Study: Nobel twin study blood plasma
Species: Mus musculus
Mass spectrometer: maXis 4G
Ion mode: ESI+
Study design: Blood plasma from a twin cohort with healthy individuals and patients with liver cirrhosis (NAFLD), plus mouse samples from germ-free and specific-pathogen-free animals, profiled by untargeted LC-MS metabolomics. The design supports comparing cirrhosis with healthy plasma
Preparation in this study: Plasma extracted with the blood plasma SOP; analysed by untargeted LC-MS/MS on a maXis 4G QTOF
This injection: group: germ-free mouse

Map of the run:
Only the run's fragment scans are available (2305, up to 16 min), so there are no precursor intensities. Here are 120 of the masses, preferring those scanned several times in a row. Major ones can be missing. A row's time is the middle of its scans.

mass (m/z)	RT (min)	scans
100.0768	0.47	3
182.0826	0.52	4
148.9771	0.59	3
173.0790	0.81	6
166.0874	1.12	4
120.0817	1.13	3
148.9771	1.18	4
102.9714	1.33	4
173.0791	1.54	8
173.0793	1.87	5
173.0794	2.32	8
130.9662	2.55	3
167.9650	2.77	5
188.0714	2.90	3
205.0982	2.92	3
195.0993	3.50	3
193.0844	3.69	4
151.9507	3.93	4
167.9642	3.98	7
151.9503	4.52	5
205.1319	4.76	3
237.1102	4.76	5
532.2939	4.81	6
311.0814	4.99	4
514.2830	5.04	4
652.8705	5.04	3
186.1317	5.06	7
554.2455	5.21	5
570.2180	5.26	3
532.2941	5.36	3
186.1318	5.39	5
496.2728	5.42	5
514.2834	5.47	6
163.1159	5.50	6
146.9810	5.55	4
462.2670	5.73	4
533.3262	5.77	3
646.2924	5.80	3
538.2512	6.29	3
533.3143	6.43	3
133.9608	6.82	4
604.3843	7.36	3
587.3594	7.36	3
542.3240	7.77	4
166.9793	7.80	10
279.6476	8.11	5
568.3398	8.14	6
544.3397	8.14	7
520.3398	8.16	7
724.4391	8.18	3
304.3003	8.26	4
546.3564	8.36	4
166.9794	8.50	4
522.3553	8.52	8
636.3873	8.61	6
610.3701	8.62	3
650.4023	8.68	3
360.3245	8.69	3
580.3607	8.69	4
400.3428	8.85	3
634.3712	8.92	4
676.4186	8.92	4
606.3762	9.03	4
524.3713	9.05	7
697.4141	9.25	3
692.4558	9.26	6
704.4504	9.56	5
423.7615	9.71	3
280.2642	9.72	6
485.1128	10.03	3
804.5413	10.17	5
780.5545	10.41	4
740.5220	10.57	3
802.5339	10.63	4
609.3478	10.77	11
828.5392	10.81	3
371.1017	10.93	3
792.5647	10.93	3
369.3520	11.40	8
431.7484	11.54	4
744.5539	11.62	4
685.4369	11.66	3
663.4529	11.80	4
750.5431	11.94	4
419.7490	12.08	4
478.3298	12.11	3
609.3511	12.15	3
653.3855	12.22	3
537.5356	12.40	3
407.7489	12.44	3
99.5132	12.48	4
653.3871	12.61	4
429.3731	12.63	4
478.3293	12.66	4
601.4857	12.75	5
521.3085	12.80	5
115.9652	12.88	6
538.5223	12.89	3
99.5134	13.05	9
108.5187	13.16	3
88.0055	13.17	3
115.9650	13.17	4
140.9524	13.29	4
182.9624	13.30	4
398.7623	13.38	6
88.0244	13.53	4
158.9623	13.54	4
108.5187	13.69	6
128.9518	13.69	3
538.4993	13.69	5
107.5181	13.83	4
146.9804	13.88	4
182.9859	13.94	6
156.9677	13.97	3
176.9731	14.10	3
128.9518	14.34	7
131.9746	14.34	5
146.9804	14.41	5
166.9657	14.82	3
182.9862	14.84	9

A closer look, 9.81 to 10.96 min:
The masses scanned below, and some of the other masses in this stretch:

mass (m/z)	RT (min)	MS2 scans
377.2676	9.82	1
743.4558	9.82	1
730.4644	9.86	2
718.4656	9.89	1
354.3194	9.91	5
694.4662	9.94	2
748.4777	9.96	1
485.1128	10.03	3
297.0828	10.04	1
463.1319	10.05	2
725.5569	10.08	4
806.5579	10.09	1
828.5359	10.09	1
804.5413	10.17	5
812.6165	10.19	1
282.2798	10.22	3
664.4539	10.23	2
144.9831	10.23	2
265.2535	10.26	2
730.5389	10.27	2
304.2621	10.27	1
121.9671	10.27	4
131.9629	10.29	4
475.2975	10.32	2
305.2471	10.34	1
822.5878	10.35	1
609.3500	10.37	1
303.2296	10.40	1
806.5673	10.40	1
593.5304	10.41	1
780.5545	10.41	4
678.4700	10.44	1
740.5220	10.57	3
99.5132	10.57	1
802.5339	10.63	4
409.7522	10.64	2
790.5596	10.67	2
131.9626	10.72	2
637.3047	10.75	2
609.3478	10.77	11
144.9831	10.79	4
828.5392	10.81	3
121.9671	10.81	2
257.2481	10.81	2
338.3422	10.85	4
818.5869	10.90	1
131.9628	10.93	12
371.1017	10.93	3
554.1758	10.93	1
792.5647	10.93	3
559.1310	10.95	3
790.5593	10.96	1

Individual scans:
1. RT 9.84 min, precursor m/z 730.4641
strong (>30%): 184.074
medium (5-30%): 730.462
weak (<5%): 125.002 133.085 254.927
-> Likely formula C38H68NO10P ([M+H]+, ion C38H69NO10P+). (p = 0.79). Class: Glycerophospholipids.
Peaks: 730.462 C38H69NO10P+ (precursor); 184.074 C5H15NO4P+

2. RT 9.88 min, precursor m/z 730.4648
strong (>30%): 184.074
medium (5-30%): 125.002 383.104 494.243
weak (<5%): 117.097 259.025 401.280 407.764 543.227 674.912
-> Tentatively the lipid PS 32:3 (C38H68NO10P, [M+H]+). (p = 0.65).
Peaks: 401.280 C22H42O4P+; 383.104 C21H20O5P+; 184.074 C5H15NO4P+

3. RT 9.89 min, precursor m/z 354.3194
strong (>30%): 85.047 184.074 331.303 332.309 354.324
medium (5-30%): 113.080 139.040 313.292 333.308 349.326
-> Unassigned.

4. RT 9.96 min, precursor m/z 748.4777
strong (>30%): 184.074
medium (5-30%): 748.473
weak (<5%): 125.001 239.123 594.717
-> Tentatively the lipid PC 30:3;O3 (C38H70NO11P, [M+H]+). (p = 0.53).
Peaks: 748.473 C38H71NO11P+ (precursor); 184.074 C5H15NO4P+

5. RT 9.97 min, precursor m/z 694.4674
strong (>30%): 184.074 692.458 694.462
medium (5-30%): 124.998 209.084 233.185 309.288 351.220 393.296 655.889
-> Likely the lipid PC 27:1;O2 (C35H68NO10P, [M+H]+). A better scan would help confirm this. (p = 0.77).
Peaks: 694.462 C35H69NO10P+ (precursor); 209.084 C14H11NO+•; 184.074 C5H15NO4P+

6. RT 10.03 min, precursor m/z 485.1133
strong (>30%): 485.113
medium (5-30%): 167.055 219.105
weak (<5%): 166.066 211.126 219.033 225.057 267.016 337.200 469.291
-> Tentative composition C23H21F3N2NaO3S+. This ion alone may not settle the call.

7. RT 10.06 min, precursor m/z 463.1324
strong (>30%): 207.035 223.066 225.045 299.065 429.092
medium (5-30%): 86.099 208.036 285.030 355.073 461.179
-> Likely siloxane background ion. (p = 0.89)

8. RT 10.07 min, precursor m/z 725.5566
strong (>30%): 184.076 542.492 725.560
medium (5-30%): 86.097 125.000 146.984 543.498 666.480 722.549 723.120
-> Tentative composition C41H78N2O6P+. (p = 0.58).
Peaks: 725.560 C41H78N2O6P+ (precursor); 542.492 C36H64NO2+; 184.076 C12H10NO+; 146.984 C4H4O4P+; 125.000 C2H6O4P+; 86.097 C5H12N+

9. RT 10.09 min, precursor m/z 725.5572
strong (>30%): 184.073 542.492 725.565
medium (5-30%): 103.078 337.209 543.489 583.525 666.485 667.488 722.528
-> Tentative formulas, best first: C39H79N2NaO6P+ 0.13. Losses from the precursor: C3H9N to 666.485.

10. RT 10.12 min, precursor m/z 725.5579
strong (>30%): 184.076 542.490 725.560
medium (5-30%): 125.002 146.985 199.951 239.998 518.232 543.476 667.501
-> Likely formula C41H77N2O6P ([M+H]+, ion C41H78N2O6P+). (p = 0.75). Class: Sphingolipids.
Peaks: 725.560 C41H78N2O6P+ (precursor); 184.076 C12H10NO+; 146.985 C4H4O4P+

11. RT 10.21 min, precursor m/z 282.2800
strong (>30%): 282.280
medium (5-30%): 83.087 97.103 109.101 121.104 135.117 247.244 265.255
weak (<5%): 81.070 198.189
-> The ion is C18H36NO+.

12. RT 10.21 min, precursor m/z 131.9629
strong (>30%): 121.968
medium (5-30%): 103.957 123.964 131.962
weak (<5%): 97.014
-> Likely inorganic or metal-containing ion. (p = 0.80)

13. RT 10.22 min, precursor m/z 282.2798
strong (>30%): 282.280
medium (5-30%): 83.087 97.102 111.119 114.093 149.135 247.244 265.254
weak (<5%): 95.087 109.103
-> The ion is C18H36NO+.

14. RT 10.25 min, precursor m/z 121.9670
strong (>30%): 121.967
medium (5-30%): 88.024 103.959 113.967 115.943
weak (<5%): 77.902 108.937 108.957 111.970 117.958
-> Likely inorganic or metal-containing ion. (p = 0.80)

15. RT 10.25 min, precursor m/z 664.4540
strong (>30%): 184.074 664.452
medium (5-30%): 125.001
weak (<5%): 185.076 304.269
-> Likely formula C34H66NO9P ([M+H]+, ion C34H67NO9P+). (p = 0.79). Class: Glycerophospholipids.
Peaks: 664.452 C34H67NO9P+ (precursor); 184.074 C5H15NO4P+

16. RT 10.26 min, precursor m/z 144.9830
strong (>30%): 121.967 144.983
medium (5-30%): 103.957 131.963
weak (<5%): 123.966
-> Tentative composition C5H2N2NaS+. The call may need more than this one scan. Much of the strong signal is not assigned to this ion.

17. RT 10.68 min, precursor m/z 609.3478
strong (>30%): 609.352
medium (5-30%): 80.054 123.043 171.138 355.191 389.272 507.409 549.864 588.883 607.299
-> Unknown.

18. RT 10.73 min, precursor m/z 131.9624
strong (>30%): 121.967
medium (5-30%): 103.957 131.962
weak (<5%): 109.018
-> Likely inorganic or metal-containing ion. (p = 0.80)

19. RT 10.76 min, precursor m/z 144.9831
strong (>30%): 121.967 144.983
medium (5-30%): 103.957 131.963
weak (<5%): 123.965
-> Likely inorganic or metal-containing ion. A better scan would help confirm this. (p = 0.58)

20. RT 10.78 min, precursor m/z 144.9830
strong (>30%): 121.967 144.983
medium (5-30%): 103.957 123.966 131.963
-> Likely inorganic or metal-containing ion. A better scan would help confirm this. (p = 0.61)

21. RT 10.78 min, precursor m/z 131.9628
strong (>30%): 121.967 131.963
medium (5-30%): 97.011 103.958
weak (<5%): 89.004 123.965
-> Likely inorganic or metal-containing ion. (p = 0.80)

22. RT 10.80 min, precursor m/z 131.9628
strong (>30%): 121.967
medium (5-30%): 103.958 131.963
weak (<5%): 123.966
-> Likely inorganic or metal-containing ion. (p = 0.80)

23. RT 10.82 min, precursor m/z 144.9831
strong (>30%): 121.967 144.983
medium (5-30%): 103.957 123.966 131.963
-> Tentative composition C5H2N2NaS+. The call may need more than this one scan. Much of the strong signal is not assigned to this ion.

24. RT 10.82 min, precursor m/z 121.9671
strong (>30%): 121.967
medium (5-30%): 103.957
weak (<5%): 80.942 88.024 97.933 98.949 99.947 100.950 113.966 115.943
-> Likely inorganic or metal-containing ion. (p = 0.80)

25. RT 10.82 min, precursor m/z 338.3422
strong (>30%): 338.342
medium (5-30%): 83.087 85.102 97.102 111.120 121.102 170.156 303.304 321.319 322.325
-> The ion is C22H44NO+.

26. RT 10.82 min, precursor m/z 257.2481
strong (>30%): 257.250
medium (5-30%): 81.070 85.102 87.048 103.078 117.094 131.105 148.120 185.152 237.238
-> Not annotated.

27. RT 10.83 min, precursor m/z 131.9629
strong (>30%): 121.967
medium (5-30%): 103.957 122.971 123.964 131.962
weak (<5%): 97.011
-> Likely inorganic or metal-containing ion. (p = 0.80)

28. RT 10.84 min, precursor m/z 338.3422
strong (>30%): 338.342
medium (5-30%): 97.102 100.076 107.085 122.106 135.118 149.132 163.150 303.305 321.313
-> Likely the lipid FA 22:1 amide (C22H43NO, [M+H]+).

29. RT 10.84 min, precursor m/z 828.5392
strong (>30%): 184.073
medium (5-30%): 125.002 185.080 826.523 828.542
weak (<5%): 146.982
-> Likely formula C44H78NO11P ([M+H]+, ion C44H79NO11P+). (p = 0.71). Class: Glycerophospholipids.
Possible structures for C44H78NO11P [M+H]+ (probability): CCCCCC=CCC1C(=CC2OC2CCCC(=O)OC(COC(=O)CCCCCCCCCCCCCCC)COP(=O)([O-])OCC[N+](C)(C)C)C(=O)CC1O: 22%; CCCCCCC=CCCCCCCCC(=O)OCC(COP(=O)([O-])OCC[N+](C)(C)C)OC(=O)CCCC=CCC1C(=O)CC(O)C1C=CC(O)CCCCC: 3%; none of these: 75%
Peaks: 828.542 C44H79NO11P+ (precursor); 185.080 C9H13O4+; 184.073 C5H15NO4P+

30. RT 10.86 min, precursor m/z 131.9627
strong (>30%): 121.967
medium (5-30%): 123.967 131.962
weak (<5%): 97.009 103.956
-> Likely inorganic or metal-containing ion. (p = 0.80)

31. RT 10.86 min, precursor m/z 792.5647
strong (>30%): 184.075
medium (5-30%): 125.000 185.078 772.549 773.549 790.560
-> Tentative composition C42H81NO10P+. The selected precursor is its M+2 isotope peak.

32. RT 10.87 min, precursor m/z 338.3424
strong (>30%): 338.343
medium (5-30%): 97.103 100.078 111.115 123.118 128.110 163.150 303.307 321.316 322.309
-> Likely the lipid FA 22:1 amide (C22H43NO, [M+H]+).

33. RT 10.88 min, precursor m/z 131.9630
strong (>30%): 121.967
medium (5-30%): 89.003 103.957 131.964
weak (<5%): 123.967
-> Likely inorganic or metal-containing ion. (p = 0.80)

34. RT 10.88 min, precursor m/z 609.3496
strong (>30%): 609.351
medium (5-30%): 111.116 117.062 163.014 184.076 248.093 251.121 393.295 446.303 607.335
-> Not annotated.

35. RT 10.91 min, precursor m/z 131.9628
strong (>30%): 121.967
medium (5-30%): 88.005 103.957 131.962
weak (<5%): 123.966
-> Likely inorganic or metal-containing ion. (p = 0.80)

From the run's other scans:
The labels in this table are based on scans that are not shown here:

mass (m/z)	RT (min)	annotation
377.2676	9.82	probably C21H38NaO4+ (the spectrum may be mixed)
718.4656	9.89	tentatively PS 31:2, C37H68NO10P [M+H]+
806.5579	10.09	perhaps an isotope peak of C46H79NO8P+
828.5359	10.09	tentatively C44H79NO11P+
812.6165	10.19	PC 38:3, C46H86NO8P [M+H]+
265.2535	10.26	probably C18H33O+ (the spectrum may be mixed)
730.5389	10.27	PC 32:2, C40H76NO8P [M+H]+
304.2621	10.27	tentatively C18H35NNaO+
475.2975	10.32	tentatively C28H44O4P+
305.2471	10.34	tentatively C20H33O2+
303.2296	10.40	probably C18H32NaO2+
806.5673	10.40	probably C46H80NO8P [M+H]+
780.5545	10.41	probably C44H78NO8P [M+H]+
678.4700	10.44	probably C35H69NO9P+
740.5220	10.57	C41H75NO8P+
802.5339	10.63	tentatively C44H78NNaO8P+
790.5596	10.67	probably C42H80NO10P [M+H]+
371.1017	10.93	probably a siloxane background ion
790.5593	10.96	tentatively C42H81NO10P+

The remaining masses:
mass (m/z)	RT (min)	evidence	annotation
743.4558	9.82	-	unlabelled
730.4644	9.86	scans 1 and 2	tentatively PS 32:3, C38H68NO10P [M+H]+
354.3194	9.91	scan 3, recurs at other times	unlabelled (perhaps background, or a peak's tail)
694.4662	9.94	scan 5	likely PC 27:1;O2, C35H68NO10P [M+H]+
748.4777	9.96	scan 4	tentatively PC 30:3;O3, C38H70NO11P [M+H]+
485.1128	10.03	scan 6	tentatively C23H21F3N2NaO3S+
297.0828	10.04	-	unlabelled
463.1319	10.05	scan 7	probably a siloxane background ion
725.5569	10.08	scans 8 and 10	probably C41H77N2O6P [M+H]+
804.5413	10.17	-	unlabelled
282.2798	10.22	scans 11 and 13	probably C18H36NO+
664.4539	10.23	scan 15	probably C34H66NO9P [M+H]+
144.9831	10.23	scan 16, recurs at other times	tentatively C5H2N2NaS+ (the spectrum may be mixed) (perhaps background, or a peak's tail)
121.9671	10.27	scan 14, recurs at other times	probably an inorganic or metal-containing ion (perhaps background, or a peak's tail)
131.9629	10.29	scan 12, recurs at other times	probably an inorganic or metal-containing ion (perhaps background, or a peak's tail)
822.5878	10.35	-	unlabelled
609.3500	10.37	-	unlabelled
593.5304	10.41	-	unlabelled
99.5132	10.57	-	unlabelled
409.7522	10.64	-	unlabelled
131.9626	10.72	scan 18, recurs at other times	probably an inorganic or metal-containing ion (perhaps background, or a peak's tail)
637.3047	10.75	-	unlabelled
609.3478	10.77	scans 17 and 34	unlabelled
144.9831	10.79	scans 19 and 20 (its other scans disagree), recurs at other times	probably an inorganic or metal-containing ion (perhaps background, or a peak's tail)
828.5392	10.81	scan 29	probably C44H78NO11P [M+H]+
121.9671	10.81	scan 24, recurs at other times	probably an inorganic or metal-containing ion (perhaps background, or a peak's tail)
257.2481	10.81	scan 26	unlabelled
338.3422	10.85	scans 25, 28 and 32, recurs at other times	likely FA 22:1 amide, C22H43NO [M+H]+, usually a lab contaminant (perhaps background, or a peak's tail)
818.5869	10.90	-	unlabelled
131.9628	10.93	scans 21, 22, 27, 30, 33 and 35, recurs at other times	probably an inorganic or metal-containing ion (perhaps background, or a peak's tail)
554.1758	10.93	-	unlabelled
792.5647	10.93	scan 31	perhaps an isotope peak of C42H81NO10P+
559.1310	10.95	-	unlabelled